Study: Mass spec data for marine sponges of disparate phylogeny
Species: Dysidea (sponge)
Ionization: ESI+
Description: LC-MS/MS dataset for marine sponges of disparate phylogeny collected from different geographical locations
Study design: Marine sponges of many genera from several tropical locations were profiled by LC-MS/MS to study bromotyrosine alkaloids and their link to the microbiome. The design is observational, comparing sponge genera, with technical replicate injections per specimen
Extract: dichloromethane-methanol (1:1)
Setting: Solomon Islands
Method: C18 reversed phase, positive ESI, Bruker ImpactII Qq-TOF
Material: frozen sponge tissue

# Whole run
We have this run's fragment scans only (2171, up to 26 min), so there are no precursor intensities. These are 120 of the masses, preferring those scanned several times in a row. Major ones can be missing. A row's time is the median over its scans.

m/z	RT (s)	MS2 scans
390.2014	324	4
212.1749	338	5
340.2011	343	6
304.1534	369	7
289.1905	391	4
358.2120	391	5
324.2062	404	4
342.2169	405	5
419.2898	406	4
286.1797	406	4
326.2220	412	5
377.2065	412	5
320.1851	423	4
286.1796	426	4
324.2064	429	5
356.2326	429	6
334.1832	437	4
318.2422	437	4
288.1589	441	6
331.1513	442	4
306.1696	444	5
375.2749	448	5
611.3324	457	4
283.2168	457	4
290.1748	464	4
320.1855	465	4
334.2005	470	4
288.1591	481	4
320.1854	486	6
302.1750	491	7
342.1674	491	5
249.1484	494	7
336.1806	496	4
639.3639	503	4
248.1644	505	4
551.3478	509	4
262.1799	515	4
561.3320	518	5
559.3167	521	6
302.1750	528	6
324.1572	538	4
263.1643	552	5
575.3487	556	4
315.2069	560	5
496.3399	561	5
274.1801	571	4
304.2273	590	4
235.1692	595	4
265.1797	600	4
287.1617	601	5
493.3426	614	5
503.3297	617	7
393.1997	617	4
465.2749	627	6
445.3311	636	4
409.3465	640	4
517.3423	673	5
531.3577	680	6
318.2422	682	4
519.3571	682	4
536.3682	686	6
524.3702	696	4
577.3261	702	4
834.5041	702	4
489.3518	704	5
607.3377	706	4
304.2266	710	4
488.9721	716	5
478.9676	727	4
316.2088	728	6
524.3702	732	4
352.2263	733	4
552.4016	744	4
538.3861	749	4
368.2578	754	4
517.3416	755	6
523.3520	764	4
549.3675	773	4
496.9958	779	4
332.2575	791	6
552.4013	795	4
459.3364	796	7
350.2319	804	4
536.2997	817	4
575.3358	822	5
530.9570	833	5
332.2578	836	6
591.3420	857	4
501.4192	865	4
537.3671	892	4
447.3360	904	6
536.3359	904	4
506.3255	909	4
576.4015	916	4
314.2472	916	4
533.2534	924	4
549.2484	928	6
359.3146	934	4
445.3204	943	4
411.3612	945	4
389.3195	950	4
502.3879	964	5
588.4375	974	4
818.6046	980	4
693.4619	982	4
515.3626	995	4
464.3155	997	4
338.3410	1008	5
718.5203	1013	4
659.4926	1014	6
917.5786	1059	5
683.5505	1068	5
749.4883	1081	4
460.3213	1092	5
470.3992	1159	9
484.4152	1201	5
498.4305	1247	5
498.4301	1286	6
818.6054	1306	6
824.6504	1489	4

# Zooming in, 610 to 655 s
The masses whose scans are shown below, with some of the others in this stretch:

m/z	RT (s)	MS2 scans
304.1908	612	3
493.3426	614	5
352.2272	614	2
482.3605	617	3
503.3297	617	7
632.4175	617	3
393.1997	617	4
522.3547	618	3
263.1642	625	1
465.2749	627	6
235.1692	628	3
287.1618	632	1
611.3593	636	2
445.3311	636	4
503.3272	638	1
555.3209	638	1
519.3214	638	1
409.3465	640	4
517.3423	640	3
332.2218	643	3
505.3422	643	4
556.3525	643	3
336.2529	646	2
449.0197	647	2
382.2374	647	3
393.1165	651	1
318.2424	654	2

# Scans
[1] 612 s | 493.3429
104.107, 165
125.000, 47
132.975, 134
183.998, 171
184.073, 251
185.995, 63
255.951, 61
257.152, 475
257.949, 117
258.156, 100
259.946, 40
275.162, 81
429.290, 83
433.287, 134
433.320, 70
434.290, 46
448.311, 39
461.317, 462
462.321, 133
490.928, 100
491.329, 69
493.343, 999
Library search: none. No confident formula. Precursor loses CH4O to 461.317. Fragments with one fitting formula: 104.107 C5H14NO+.

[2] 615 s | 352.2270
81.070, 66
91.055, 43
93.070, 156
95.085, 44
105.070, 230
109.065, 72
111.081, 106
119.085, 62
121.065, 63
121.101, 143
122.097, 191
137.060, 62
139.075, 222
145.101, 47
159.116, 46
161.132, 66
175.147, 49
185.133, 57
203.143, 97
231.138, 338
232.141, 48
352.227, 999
C23H30NO2+; most likely C23H29NO2 as [M+H]+. No structure assigned. Estimated probability 0.92.
Fragment ions:
- m/z 352.227 precursor
- m/z 231.138 C15H19O2+
- m/z 203.143 C14H19O+
- m/z 185.133 C14H17+
- m/z 161.132 C12H17+
- m/z 159.116 C12H15+
- m/z 145.101 C11H13+
- m/z 139.075 C8H11O2+
- m/z 137.060 C8H9O2+
- m/z 122.097 C8H12N+
- m/z 121.065 C8H9O+
- m/z 119.085 C9H11+
- m/z 111.081 C7H11O+
- m/z 109.065 C7H9O+
- m/z 105.070 C8H9+
- m/z 95.085 C7H11+
- m/z 93.070 C7H9+
- m/z 91.055 C7H7+
- m/z 81.070 C6H9+

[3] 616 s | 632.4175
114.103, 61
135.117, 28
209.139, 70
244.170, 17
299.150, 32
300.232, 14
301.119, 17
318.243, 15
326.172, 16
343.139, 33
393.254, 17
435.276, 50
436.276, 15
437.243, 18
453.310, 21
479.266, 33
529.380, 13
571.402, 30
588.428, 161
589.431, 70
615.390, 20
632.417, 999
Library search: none. No confident formula. Precursor loses CO2 to 588.428.

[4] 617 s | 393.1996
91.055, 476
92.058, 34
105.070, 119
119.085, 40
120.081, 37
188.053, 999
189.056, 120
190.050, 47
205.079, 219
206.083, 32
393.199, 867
Ion formula probably C24H29N2OS+. Estimated probability 0.68.
Fragment ions:
- m/z 393.199 precursor
- m/z 205.079 C11H13N2S+
- m/z 188.053 C11H10NS+
- m/z 105.070 C8H9+
- m/z 91.055 C7H7+

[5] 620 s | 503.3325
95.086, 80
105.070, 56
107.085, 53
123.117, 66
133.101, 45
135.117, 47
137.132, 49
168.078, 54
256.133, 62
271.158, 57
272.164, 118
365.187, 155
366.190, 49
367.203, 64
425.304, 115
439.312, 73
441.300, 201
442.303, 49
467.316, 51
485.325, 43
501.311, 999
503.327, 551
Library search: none. No confident formula. Fragments with one fitting formula: 123.117 C9H15+, 107.085 C8H11+, 105.070 C8H9+, 95.086 C7H11+.

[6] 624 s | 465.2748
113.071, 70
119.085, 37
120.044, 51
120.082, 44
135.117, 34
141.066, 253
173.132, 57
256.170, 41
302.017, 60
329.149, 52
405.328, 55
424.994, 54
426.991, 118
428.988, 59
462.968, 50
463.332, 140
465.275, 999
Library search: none. No confident formula. Fragments with one fitting formula: 141.066 C6H9N2O2+, 119.085 C9H11+, 113.071 C5H9N2O+.

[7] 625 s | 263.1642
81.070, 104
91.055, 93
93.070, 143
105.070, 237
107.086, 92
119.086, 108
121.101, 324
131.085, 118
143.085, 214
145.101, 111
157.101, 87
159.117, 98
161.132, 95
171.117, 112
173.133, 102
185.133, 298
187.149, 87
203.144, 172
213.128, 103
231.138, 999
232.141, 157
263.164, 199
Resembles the [M+H]+ spectrum of parthenolide (C=C1C(=O)OC2C1CCC(C)=CCCC1(C)OC21, m/z 249.1485); the precursor differs by +CH2. That gives C16H22O3 ([M+H]+). The formula is firmer than the structure.
Fragment ions:
- m/z 263.164 precursor
- m/z 231.138 C15H19O2+ (CH4O lost)
- m/z 213.128 C15H17O+
- m/z 203.144 C14H19O+ (C2H4O2 lost)
- m/z 185.133 C14H17+ (C2H6O3 lost)
- m/z 173.133 C13H17+ (C3H6O3 lost)
- m/z 171.117 C13H15+ (C3H8O3 lost)
- m/z 161.132 C12H17+
- m/z 159.117 C12H15+
- m/z 157.101 C12H13+
- m/z 145.101 C11H13+
- m/z 143.085 C11H11+
- m/z 131.085 C10H11+
- m/z 119.086 C9H11+
- m/z 107.086 C8H11+
- m/z 105.070 C8H9+
- m/z 93.070 C7H9+
- m/z 91.055 C7H7+
- m/z 81.070 C6H9+

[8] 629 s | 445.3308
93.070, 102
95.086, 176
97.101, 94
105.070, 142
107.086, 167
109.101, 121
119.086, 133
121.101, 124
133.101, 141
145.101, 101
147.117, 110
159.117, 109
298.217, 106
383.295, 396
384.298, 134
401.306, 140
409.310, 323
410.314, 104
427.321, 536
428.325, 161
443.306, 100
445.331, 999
The ion is C28H45O4+. Estimated probability 0.99. Likely class: Steroids and steroid derivatives.
Fragment ions:
- m/z 445.331 precursor
- m/z 427.321 C28H43O3+ (H2O lost)
- m/z 409.310 C28H41O2+ (2 H2O lost)
- m/z 401.306 C26H41O3+ (C2H4O lost)
- m/z 383.295 C26H39O2+ (C2H6O2 lost)
- m/z 159.117 C12H15+
- m/z 147.117 C11H15+
- m/z 145.101 C11H13+
- m/z 133.101 C10H13+
- m/z 119.086 C9H11+
- m/z 109.101 C8H13+
- m/z 107.086 C8H11+
- m/z 105.070 C8H9+
- m/z 97.101 C7H13+
- m/z 95.086 C7H11+
- m/z 93.070 C7H9+

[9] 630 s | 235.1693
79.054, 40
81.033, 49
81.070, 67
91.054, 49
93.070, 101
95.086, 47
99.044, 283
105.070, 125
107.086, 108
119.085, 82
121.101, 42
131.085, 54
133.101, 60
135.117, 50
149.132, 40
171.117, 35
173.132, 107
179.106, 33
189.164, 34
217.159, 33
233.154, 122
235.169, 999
C15H23O2+; most likely C15H22O2 as [M+H]+. No structure assigned. Estimated probability 0.95.
Fragment ions:
- m/z 235.169 precursor
- m/z 217.159 C15H21O+ (H2O lost)
- m/z 189.164 C14H21+ (CH2O2 lost)
- m/z 179.106 C11H15O2+ (C4H8 lost)
- m/z 173.132 C13H17+ (C2H6O2 lost)
- m/z 171.117 C13H15+
- m/z 149.132 C11H17+ (C4H6O2 lost)
- m/z 133.101 C10H13+
- m/z 131.085 C10H11+
- m/z 119.085 C9H11+
- m/z 107.086 C8H11+
- m/z 105.070 C8H9+
- m/z 99.044 C5H7O2+
- m/z 95.086 C7H11+
- m/z 93.070 C7H9+
- m/z 91.054 C7H7+
- m/z 81.070 C6H9+
- m/z 81.033 C5H5O+
- m/z 79.054 C6H7+

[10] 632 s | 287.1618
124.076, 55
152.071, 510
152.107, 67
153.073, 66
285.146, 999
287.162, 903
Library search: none. No confident formula. Fragments with one fitting formula: 152.107 C9H14NO+, 152.071 C8H10NO2+, 124.076 C7H10NO+.

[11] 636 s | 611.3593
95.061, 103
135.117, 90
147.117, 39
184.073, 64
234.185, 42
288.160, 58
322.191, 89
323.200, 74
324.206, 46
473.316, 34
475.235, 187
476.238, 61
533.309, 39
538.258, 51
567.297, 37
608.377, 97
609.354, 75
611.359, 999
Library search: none. No confident formula. Fragments with one fitting formula: 147.117 C11H15+, 95.061 C5H7N2+.

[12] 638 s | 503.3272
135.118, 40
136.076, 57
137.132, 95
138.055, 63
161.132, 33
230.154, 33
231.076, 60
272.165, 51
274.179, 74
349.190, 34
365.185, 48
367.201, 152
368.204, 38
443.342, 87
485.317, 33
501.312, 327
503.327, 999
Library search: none. Candidate ion formulas, none certain: C32H43N2O3+ 0.28. Precursor loses H2O to 485.317. Fragments with one fitting formula: 161.132 C12H17+, 138.055 C7H8NO2+, 137.132 C10H17+, 136.076 C8H10NO+.

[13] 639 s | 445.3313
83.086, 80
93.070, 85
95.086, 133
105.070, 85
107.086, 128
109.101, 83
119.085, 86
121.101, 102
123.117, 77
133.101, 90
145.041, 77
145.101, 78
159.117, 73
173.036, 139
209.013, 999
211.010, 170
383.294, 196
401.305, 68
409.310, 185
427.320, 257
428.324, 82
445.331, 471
The ion is C28H45O4+.

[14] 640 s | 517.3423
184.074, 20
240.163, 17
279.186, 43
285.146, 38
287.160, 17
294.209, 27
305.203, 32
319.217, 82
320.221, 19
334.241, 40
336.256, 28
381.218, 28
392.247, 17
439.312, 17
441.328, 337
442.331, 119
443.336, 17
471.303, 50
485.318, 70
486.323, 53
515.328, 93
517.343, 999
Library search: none. No confident formula. Precursor loses CH4O to 485.318, C2H6O to 471.303.

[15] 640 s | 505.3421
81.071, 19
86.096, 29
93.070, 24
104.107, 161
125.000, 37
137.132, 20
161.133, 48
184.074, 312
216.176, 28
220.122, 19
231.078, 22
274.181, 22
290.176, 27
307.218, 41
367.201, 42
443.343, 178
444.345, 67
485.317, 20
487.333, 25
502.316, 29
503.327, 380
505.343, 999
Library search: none. No confident formula. Fragments with one fitting formula: 161.133 C12H17+, 137.132 C10H17+, 104.107 C5H14NO+, 93.070 C7H9+, 86.096 C5H12N+.

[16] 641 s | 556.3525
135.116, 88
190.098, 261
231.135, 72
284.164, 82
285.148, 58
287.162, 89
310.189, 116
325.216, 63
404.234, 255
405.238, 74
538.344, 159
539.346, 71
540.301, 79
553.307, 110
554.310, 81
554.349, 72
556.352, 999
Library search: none. No confident formula. Precursor loses H2O to 538.344.

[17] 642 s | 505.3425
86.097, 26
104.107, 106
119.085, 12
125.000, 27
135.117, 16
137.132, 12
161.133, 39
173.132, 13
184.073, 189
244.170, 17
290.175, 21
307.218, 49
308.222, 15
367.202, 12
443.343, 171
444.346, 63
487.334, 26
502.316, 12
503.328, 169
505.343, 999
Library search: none. No confident formula. Fragments with one fitting formula: 173.132 C13H17+, 161.133 C12H17+, 137.132 C10H17+, 119.085 C9H11+, 104.107 C5H14NO+.

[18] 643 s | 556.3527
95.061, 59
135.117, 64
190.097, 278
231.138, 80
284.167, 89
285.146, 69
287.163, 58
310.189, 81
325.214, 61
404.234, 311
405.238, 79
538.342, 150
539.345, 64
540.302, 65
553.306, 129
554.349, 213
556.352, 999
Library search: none. No confident formula. Precursor loses H2O to 538.342. Fragments with one fitting formula: 95.061 C5H7N2+.

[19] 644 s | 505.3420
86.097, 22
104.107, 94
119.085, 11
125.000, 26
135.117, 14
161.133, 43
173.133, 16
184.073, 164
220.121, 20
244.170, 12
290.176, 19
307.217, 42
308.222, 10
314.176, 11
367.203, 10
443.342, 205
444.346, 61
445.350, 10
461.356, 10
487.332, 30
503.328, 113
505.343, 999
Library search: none. No confident formula. Precursor loses H2O to 487.332. Fragments with one fitting formula: 173.133 C13H17+, 161.133 C12H17+, 119.085 C9H11+, 104.107 C5H14NO+, 86.097 C5H12N+.

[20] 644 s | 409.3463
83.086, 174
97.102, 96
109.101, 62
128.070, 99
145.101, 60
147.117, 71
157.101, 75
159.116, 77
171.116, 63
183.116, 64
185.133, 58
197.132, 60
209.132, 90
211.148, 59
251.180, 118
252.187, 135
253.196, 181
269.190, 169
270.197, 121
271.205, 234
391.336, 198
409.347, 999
The ion is C29H45O+. Estimated probability 0.96.
Fragment ions:
- m/z 409.347 precursor
- m/z 391.336 C29H43+ (H2O lost)
- m/z 271.205 C19H27O+
- m/z 270.197 C19H26O+•
- m/z 269.190 C19H25O+
- m/z 253.196 C19H25+
- m/z 252.187 C19H24+•
- m/z 251.180 C19H23+
- m/z 211.148 C16H19+
- m/z 209.132 C16H17+
- m/z 197.132 C15H17+
- m/z 185.133 C14H17+
- m/z 183.116 C14H15+
- m/z 171.116 C13H15+
- m/z 159.116 C12H15+
- m/z 157.101 C12H13+
- m/z 147.117 C11H15+
- m/z 145.101 C11H13+
- m/z 109.101 C8H13+
- m/z 97.102 C7H13+
- m/z 83.086 C6H11+

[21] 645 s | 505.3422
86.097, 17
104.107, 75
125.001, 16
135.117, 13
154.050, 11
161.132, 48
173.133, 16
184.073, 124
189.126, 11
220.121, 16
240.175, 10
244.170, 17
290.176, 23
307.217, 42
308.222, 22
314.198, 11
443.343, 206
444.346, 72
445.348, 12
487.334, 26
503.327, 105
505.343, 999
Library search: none. No confident formula. Precursor loses H2O to 487.334. Fragments with one fitting formula: 173.133 C13H17+, 161.132 C12H17+, 154.050 C7H8NO3+, 104.107 C5H14NO+.

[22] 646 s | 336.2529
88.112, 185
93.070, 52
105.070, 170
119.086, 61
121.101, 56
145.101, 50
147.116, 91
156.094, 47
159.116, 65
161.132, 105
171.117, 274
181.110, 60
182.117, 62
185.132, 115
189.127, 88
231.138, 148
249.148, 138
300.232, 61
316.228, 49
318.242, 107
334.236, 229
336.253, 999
The ion is C20H34NO3+. Estimated probability 1.00.
Fragment ions:
- m/z 336.253 precursor
- m/z 318.242 C20H32NO2+ (H2O lost)
- m/z 300.232 C20H30NO+ (2 H2O lost)
- m/z 249.148 C15H21O3+ (C5H13N lost)
- m/z 189.127 C13H17O+
- m/z 182.117 C10H16NO2+
- m/z 181.110 C10H15NO2+•
- m/z 171.117 C13H15+
- m/z 161.132 C12H17+
- m/z 159.116 C12H15+
- m/z 156.094 C12H12+•
- m/z 147.116 C11H15+
- m/z 145.101 C11H13+
- m/z 119.086 C9H11+
- m/z 105.070 C8H9+
- m/z 93.070 C7H9+
- m/z 88.112 C5H14N+

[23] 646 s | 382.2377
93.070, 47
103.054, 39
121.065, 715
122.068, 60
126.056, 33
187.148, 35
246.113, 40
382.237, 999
The ion is C24H32NO3+. Estimated probability 0.92.
Fragment ions:
- m/z 382.237 precursor
- m/z 246.113 C14H16NO3+
- m/z 187.148 C14H19+
- m/z 126.056 C6H8NO2+
- m/z 121.065 C8H9O+
- m/z 103.054 C8H7+
- m/z 93.070 C7H9+

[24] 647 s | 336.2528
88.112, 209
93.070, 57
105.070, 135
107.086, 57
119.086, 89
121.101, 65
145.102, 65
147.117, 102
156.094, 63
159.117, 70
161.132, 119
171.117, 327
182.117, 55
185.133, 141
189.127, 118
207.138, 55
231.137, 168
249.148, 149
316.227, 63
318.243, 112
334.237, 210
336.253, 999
The ion is C20H34NO3+. Estimated probability 1.00.
Fragment ions:
- m/z 336.253 precursor
- m/z 318.243 C20H32NO2+ (H2O lost)
- m/z 249.148 C15H21O3+ (C5H13N lost)
- m/z 207.138 C13H19O2+
- m/z 189.127 C13H17O+
- m/z 182.117 C10H16NO2+
- m/z 171.117 C13H15+
- m/z 161.132 C12H17+
- m/z 159.117 C12H15+
- m/z 156.094 C12H12+•
- m/z 147.117 C11H15+
- m/z 145.102 C11H13+
- m/z 119.086 C9H11+
- m/z 107.086 C8H11+
- m/z 105.070 C8H9+
- m/z 93.070 C7H9+
- m/z 88.112 C5H14N+

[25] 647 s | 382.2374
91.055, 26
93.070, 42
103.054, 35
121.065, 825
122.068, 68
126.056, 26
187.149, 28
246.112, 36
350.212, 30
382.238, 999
The ion is C24H32NO3+. Estimated probability 0.92.
Fragment ions:
- m/z 382.238 precursor
- m/z 246.112 C14H16NO3+
- m/z 121.065 C8H9O+
- m/z 103.054 C8H7+
- m/z 93.070 C7H9+

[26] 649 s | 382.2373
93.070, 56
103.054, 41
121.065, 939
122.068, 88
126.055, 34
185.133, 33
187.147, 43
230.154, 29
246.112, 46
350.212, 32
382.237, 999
The ion is C24H32NO3+. Estimated probability 0.92.
Fragment ions:
- m/z 382.237 precursor
- m/z 246.112 C14H16NO3+
- m/z 187.147 C14H19+
- m/z 121.065 C8H9O+
- m/z 103.054 C8H7+
- m/z 93.070 C7H9+

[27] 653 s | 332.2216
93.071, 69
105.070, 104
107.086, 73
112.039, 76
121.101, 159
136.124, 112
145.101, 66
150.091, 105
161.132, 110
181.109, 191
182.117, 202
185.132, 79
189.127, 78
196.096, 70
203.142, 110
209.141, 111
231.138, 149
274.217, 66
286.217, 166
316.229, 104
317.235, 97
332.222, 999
The ion is C20H30NO3+. Estimated probability 0.99.
Fragment ions:
- m/z 332.222 precursor
- m/z 286.217 C19H28NO+ (CH2O2 lost)
- m/z 274.217 C18H28NO+ (C2H2O2 lost)
- m/z 231.138 C15H19O2+
- m/z 209.141 C12H19NO2+•
- m/z 203.142 C14H19O+
- m/z 196.096 C10H14NO3+
- m/z 189.127 C13H17O+
- m/z 185.132 C14H17+
- m/z 182.117 C10H16NO2+
- m/z 181.109 C10H15NO2+•
- m/z 161.132 C12H17+
- m/z 150.091 C9H12NO+
- m/z 145.101 C11H13+
- m/z 112.039 C5H6NO2+
- m/z 107.086 C8H11+
- m/z 105.070 C8H9+
- m/z 93.071 C7H9+

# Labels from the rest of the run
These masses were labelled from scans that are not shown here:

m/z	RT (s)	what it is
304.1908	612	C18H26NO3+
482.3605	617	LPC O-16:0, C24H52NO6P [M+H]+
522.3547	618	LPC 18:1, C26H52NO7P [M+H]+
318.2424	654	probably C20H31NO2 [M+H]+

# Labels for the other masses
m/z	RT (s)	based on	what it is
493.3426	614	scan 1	unknown
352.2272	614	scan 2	probably C23H29NO2 [M+H]+
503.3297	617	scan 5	unknown
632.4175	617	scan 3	unknown
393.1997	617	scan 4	tentatively C24H29N2OS+
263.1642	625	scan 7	probably C16H22O3 [M+H]+
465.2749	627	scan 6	unknown
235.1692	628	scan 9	probably C15H22O2 [M+H]+
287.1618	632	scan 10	unknown
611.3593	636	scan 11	unknown
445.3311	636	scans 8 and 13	C28H45O4+
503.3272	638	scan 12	unknown
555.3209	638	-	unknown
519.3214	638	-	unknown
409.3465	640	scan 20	C29H45O+
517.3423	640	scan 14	unknown
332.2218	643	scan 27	C20H30NO3+
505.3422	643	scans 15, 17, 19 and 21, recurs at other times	unknown (perhaps background, or a peak's tail)
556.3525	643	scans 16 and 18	unknown
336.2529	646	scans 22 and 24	C20H34NO3+
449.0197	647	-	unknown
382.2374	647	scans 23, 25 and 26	C24H32NO3+
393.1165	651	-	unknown